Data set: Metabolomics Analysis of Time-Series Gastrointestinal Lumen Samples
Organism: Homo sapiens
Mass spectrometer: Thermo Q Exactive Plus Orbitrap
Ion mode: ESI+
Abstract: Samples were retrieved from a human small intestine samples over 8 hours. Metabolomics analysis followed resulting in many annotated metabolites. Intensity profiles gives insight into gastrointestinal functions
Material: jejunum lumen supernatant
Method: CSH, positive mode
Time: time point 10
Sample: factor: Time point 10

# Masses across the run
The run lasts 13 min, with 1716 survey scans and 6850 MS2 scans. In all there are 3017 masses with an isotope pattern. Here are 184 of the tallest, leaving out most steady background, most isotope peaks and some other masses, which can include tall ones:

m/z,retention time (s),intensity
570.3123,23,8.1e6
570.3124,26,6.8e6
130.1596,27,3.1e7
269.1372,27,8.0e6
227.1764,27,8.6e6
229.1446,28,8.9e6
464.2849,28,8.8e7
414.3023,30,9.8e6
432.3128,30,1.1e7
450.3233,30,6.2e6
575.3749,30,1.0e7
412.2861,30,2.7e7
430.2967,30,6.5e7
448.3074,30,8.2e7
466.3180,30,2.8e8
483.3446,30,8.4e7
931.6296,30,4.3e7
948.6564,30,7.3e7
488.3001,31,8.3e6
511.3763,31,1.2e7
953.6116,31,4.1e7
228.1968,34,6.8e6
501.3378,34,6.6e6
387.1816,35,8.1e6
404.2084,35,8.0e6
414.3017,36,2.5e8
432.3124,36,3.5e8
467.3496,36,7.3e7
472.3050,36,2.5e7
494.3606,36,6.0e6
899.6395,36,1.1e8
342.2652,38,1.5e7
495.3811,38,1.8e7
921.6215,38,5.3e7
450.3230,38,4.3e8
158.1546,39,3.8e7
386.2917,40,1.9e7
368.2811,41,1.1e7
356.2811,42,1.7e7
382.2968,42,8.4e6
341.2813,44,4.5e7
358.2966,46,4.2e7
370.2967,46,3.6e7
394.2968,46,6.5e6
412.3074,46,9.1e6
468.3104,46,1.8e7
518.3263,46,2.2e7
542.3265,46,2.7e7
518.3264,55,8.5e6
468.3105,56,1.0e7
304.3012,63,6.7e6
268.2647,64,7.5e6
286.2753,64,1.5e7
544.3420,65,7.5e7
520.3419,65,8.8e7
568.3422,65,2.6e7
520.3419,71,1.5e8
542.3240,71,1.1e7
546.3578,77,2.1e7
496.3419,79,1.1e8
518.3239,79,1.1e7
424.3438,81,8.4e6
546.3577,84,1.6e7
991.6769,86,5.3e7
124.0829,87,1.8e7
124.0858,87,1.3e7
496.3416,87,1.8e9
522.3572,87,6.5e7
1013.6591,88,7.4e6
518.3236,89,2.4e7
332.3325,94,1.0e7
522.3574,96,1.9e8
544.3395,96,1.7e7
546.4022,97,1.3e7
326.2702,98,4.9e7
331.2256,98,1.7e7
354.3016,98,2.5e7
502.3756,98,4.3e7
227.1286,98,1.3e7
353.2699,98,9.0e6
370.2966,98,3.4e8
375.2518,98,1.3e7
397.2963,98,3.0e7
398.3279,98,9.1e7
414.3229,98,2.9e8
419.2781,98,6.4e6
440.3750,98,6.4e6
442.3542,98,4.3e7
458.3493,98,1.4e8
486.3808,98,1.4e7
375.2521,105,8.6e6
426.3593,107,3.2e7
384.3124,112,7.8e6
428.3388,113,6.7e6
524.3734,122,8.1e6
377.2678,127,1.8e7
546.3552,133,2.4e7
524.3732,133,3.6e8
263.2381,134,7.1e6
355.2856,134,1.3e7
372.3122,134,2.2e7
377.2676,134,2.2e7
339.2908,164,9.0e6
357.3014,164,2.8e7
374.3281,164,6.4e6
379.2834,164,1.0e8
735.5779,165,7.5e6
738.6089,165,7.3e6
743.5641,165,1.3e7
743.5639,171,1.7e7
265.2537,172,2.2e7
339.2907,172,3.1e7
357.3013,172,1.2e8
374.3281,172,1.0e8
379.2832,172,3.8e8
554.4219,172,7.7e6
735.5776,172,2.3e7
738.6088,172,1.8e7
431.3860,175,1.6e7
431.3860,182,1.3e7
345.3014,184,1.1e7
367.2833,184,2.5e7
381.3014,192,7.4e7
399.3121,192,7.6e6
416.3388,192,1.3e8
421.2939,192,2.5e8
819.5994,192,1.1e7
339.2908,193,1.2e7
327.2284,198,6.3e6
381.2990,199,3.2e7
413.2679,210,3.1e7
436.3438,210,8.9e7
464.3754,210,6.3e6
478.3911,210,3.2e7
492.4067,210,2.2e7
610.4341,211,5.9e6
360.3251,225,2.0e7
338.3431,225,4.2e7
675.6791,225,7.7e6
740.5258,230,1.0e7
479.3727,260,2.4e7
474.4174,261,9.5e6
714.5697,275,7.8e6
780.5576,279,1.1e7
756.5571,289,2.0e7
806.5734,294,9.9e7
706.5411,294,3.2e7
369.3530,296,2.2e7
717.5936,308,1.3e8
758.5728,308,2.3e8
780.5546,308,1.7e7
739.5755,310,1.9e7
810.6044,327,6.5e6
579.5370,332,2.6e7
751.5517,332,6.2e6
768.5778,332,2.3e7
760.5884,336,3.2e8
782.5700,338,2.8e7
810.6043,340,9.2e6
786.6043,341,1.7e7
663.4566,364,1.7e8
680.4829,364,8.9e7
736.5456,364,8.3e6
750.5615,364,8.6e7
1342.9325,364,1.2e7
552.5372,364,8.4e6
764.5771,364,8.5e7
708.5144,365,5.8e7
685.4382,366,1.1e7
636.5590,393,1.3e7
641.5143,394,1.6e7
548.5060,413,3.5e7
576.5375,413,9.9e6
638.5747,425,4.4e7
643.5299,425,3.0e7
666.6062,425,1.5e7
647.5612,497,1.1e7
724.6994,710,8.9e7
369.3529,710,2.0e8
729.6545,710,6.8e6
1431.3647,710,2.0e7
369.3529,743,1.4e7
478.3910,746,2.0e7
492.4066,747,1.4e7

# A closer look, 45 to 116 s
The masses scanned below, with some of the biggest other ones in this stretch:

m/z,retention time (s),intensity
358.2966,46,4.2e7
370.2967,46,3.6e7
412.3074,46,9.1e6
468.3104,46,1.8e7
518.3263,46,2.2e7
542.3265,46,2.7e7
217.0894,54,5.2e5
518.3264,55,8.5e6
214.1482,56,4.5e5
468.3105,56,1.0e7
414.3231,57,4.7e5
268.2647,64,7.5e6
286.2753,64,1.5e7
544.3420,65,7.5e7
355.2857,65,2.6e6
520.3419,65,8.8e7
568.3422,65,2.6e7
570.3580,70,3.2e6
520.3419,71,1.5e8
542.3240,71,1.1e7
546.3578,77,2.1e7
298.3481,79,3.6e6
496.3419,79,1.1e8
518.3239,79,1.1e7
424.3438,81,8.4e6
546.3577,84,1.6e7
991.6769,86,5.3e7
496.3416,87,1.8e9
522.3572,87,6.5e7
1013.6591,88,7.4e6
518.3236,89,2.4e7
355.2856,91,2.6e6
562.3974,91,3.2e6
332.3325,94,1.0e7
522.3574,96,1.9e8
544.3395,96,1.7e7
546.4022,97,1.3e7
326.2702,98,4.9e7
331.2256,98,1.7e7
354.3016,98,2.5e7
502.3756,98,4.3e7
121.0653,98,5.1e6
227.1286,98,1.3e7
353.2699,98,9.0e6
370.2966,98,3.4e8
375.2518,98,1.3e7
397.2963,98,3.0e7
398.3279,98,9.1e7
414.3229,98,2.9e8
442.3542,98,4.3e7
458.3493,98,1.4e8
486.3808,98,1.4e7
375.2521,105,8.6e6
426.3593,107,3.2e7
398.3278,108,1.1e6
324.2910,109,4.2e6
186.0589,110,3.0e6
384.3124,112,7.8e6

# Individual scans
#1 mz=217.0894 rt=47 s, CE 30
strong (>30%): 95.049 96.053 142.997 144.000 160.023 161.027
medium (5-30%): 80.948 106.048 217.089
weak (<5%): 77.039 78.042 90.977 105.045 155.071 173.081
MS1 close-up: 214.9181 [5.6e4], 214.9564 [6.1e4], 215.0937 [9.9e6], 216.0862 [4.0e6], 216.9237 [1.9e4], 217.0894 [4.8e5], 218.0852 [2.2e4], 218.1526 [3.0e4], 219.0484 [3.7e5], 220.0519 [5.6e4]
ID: Losses from the precursor: C4H8 to 161.027. Small ions: 95.049 C6H7O+.

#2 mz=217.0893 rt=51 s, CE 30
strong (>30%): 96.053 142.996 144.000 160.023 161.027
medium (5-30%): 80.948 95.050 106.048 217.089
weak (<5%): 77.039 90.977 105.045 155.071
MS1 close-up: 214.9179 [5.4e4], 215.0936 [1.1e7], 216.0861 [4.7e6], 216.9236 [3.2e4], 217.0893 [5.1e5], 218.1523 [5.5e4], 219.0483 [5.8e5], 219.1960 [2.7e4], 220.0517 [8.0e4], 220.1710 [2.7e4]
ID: Losses from the precursor: C4H8 to 161.027. Small ions: 95.050 C6H7O+.

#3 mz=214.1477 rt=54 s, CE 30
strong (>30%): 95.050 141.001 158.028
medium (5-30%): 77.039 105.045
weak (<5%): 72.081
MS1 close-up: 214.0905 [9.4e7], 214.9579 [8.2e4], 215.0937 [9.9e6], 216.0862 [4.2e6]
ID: Unassigned. The spectrum may be mixed.

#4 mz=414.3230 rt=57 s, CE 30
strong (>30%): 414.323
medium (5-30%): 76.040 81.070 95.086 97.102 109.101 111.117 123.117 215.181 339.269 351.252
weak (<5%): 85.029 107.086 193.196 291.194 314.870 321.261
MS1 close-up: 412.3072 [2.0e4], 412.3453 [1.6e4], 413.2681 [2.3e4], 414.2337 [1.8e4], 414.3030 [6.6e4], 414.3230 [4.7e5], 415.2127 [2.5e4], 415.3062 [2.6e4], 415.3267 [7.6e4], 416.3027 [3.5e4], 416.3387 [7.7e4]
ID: Tentative composition C23H44NO5+. Another ion of the same compound would help confirm this. Estimated probability 0.81.

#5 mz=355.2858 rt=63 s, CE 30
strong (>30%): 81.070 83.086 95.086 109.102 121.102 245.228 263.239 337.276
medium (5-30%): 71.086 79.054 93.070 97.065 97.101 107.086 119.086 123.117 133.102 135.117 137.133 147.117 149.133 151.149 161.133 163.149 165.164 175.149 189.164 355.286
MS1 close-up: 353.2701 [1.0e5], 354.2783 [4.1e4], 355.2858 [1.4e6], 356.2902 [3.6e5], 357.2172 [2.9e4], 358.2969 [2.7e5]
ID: Composition C21H39O4+; not identified further. Estimated probability 1.00.

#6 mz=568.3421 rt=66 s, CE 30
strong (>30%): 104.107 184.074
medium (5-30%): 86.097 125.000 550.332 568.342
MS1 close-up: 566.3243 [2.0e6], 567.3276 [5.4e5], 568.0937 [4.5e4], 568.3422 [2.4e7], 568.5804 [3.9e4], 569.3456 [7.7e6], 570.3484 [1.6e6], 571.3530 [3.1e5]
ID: Fragments are those of a lysophosphatidylcholine. Mass fits LPC 22:6, C30H50NO7P, as [M+H]+.

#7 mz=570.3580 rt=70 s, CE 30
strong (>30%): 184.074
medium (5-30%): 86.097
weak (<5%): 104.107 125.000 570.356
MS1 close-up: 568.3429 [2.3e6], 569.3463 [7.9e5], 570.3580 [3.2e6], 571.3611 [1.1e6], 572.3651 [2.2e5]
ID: Fragments are those of a lysophosphatidylcholine. Mass fits LPC 22:5, C30H52NO7P, as [M+H]+. The chain is known only by its carbons and double bonds.

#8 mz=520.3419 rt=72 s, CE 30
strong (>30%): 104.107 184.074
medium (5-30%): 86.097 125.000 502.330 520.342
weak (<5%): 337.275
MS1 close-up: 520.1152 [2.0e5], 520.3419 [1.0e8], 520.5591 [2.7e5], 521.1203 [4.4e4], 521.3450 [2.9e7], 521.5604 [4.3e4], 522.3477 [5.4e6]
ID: LPC 18:2, C26H50NO7P, [M+H]+; lysophosphatidylcholine by its class-specific fragments. Double-bond position and branching are not determined.

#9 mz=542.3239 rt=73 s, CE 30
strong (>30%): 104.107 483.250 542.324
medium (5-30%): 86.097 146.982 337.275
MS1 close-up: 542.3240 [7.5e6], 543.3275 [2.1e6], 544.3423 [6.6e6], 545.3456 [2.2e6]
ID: Elutes with scan 8, and together they fit one molecule, C26H50NO7P, as [M+H]+ there and [M+Na]+ here. That would make the ion C26H50NNaO7P+.

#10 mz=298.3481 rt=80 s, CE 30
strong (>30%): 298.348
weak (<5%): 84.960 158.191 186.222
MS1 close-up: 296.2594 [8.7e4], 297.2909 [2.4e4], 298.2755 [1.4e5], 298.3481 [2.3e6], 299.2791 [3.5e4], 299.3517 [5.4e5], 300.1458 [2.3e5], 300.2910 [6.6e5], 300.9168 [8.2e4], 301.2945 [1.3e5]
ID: Composition C20H44N+; not identified further. Estimated probability 1.00. Class: Organonitrogen compounds.

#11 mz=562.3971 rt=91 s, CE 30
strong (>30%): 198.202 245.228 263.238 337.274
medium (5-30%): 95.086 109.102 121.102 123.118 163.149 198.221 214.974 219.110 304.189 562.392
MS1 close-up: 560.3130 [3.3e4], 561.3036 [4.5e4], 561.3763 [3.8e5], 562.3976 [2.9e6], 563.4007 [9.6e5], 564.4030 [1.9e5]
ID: Candidate ion formulas, none certain: C29H56NO9+ 0.85. Small ions: 163.149 C12H19+, 121.102 C9H13+, 109.102 C8H13+, 95.086 C7H11+.

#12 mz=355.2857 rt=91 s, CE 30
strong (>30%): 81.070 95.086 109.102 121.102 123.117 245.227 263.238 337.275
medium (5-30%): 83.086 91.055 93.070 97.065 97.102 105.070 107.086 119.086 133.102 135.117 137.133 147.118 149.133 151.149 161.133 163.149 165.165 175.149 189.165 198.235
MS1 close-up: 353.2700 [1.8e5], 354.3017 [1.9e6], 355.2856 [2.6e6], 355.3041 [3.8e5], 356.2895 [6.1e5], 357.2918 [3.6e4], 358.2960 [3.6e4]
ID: Composition C21H39O4+; not identified further. Possibly formed in the source. Estimated probability 1.00.

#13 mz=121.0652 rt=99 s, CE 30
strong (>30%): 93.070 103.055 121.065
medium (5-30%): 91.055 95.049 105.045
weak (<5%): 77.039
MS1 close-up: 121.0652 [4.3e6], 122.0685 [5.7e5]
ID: Composition C8H9O+; not identified further. Possibly formed in the source. Estimated probability 1.00.

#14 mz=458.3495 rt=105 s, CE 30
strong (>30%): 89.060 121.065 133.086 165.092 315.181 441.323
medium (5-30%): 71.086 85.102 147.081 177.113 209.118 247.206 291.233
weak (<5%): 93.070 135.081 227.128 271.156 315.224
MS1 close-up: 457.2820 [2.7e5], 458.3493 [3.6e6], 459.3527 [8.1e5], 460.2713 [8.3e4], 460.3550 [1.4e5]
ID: C25H48NO6+; most likely C25H44O6 as [M+NH4]+. No structure assigned. Estimated probability 1.00. Class: Benzene and substituted derivatives.
Structure candidates for C25H44O6 [M+NH4]+, most likely first:
CCCCCCC(C)(C)c1ccc(OCCOCCOCCOCCOCCO)cc1: 0.28
CCCCCCCCCc1ccc(OCCOCCOCCOCCOCCO)cc1: 0.14
not listed: 0.58

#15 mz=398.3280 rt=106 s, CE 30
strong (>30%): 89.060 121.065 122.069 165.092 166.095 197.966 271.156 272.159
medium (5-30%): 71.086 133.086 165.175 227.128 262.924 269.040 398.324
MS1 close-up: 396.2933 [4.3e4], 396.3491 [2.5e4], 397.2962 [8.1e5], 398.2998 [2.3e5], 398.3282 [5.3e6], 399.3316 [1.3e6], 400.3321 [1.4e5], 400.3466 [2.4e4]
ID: C23H44NO4+; most likely C23H40O4 as [M+NH4]+. No structure assigned. Estimated probability 0.86. Class: Phenol ethers.

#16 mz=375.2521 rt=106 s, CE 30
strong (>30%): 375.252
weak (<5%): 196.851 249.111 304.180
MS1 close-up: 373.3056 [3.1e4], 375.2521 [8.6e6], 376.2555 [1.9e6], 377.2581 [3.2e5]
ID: Tentative composition C21H36NaO4+.

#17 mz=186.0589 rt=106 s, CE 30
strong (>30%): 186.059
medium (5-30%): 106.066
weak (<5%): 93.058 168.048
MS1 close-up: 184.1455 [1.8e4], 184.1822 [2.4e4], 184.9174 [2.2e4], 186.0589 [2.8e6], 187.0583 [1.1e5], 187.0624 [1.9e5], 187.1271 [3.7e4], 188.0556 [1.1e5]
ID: Tentative composition C8H12NO2S+. This spectrum alone may not be enough to confirm it. Estimated probability 0.81.

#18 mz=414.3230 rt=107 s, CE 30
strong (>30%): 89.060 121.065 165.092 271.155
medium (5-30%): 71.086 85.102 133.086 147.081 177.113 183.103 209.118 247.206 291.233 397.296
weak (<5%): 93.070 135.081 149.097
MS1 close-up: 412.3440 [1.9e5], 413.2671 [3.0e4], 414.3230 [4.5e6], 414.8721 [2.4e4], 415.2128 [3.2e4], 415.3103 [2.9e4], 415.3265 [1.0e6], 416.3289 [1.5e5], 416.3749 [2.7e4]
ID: C23H44NO5+; most likely C23H40O5 as [M+NH4]+. No structure assigned. Estimated probability 0.99.

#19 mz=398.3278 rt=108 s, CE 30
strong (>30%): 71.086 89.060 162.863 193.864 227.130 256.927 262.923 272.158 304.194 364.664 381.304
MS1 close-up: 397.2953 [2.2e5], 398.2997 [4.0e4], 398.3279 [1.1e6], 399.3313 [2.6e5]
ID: Tentative composition C23H44NO4+. Much of the strong signal is not assigned to this ion.

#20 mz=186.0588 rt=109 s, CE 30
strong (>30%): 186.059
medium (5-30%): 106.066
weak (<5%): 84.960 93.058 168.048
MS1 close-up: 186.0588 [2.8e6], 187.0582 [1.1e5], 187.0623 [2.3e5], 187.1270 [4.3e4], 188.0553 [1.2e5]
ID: Tentative composition C8H12NO2S+. This spectrum alone may not be enough to confirm it. Estimated probability 0.59.

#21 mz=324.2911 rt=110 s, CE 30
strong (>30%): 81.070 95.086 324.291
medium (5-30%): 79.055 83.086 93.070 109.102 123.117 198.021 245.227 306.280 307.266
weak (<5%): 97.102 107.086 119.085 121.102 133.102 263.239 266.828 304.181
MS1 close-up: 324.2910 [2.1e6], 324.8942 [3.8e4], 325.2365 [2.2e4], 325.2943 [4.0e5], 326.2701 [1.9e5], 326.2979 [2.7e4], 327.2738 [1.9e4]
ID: Probably NAE 18:2, C20H37NO2, as [M+H]+. Estimated probability 0.81.

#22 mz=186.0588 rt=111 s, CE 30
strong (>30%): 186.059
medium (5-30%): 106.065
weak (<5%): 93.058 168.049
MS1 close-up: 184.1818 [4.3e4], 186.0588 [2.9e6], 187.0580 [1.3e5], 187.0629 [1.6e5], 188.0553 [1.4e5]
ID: Tentative composition C8H12NO2S+. This spectrum alone may not be enough to confirm it. Estimated probability 0.73.

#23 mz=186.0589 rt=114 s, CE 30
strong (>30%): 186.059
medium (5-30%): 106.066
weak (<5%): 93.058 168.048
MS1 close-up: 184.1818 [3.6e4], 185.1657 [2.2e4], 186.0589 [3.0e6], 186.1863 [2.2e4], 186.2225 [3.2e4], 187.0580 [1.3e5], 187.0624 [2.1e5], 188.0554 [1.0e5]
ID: Tentative composition C8H12NO2S+. This spectrum alone may not be enough to confirm it. Estimated probability 0.82.

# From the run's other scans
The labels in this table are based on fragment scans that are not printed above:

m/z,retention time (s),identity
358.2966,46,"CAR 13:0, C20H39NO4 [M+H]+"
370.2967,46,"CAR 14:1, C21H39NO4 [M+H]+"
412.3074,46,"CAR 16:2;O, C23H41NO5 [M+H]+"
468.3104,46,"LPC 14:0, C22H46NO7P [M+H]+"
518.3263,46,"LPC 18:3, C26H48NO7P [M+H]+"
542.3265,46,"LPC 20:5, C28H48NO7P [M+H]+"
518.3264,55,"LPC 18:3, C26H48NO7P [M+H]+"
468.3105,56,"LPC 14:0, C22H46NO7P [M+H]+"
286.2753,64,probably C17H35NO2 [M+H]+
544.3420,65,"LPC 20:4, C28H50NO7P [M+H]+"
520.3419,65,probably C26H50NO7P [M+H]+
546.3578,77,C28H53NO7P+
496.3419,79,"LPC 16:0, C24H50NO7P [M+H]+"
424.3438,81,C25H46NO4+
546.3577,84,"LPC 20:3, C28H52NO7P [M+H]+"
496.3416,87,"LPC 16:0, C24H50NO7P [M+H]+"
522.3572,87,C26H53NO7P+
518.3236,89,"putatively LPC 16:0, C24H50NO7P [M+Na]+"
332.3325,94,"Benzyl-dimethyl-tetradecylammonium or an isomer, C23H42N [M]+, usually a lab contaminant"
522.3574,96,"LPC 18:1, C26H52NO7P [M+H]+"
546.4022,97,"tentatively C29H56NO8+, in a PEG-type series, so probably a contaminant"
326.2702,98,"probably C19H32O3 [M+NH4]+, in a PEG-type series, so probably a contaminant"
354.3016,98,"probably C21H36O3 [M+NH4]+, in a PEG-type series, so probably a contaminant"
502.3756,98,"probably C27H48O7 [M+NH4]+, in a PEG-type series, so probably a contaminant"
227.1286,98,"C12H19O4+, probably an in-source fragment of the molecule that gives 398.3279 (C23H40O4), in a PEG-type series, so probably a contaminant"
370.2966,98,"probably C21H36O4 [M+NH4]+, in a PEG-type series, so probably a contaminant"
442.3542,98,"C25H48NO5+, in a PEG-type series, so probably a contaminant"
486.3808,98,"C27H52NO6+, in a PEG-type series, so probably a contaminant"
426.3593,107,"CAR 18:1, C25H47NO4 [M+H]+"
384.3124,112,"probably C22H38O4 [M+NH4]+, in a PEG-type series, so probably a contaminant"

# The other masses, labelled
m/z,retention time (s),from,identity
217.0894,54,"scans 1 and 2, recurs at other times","unknown (perhaps background, or a peak's tail)"
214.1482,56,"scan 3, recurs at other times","unknown (perhaps background, or a peak's tail)"
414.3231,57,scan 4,tentatively C23H44NO5+
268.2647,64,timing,probably [M+H-H2O]+ of the molecule that gives 286.2753 (C17H35NO2)
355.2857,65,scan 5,C21H39O4+
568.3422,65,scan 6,"LPC 22:6, C30H50NO7P [M+H]+"
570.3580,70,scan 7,"LPC 22:5, C30H52NO7P [M+H]+"
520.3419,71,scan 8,"LPC 18:2, C26H50NO7P [M+H]+"
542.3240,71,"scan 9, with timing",probably [M+Na]+ of the molecule that gives 520.3419 (LPC 18:2)
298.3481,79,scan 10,C20H44N+
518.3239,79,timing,probably [M+Na]+ of the molecule that gives 496.3419 (LPC 16:0)
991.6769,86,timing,probably [2M+H]+ of the molecule that gives 496.3416 (LPC 16:0)
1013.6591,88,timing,probably [2M+Na]+ of the molecule that gives 496.3416 (LPC 16:0)
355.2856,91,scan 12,C21H39O4+
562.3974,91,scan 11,unknown
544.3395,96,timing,probably [M+Na]+ of the molecule that gives 522.3574 (LPC 18:1)
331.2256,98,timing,"probably [M+Na]+ of the molecule that gives 326.2702 (C19H32O3), in a PEG-type series, so probably a contaminant"
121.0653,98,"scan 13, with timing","C8H9O+, probably an in-source fragment of the molecule that gives 414.3229 (C23H40O5), in a PEG-type series, so probably a contaminant"
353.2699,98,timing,"probably [M+H]+ of the molecule that gives 370.2966 (C21H36O4), in a PEG-type series, so probably a contaminant"
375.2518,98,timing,"probably [M+Na]+ of the molecule that gives 370.2966 (C21H36O4), in a PEG-type series, so probably a contaminant"
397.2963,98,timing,"probably [M+H]+ of the molecule that gives 414.3229 (C23H40O5), in a PEG-type series, so probably a contaminant"
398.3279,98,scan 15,"probably C23H40O4 [M+NH4]+, in a PEG-type series, so probably a contaminant"
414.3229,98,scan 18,"probably C23H40O5 [M+NH4]+, in a PEG-type series, so probably a contaminant"
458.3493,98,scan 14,"probably C25H44O6 [M+NH4]+, in a PEG-type series, so probably a contaminant"
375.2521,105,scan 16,"tentatively C21H36NaO4+, in a PEG-type series, so probably a contaminant"
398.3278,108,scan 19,tentatively C23H44NO4+ (the spectrum may be mixed)
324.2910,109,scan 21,"likely NAE 18:2, C20H37NO2 [M+H]+"
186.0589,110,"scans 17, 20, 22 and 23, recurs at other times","tentatively C8H12NO2S+ (perhaps background, or a peak's tail)"

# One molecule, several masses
- At 64 s, 2 masses probably come from one molecule, C17H35NO2: 286.2753 [M+H]+ and 268.2647 [M+H-H2O]+.
- At 71 s, 2 masses probably come from one molecule, LPC 18:2 (C26H50NO7P): 520.3419 [M+H]+ and 542.3240 [M+Na]+.
- At 79 s, 2 masses probably come from one molecule, LPC 16:0 (C24H50NO7P): 496.3419 [M+H]+ and 518.3239 [M+Na]+.
- At 87 s, 3 masses probably come from one molecule, LPC 16:0 (C24H50NO7P): 496.3416 [M+H]+, 991.6769 [2M+H]+ and 1013.6591 [2M+Na]+.
- At 96 s, 2 masses probably come from one molecule, LPC 18:1 (C26H52NO7P): 522.3574 [M+H]+ and 544.3395 [M+Na]+.
- At 98 s, 2 masses probably come from one molecule, C19H32O3, in a PEG-type series, so probably a contaminant: 326.2702 [M+NH4]+ and 331.2256 [M+Na]+.
- At 98 s, 3 masses probably come from one molecule, C23H40O5, in a PEG-type series, so probably a contaminant: 414.3229 [M+NH4]+, 397.2963 [M+H]+ and 121.0653 fragment.
- At 98 s, 2 masses probably come from one molecule, C23H40O4, in a PEG-type series, so probably a contaminant: 398.3279 [M+NH4]+ and 227.1286 fragment.
- At 98 s, 3 masses probably come from one molecule, C21H36O4, in a PEG-type series, so probably a contaminant: 370.2966 [M+NH4]+, 353.2699 [M+H]+ and 375.2518 [M+Na]+.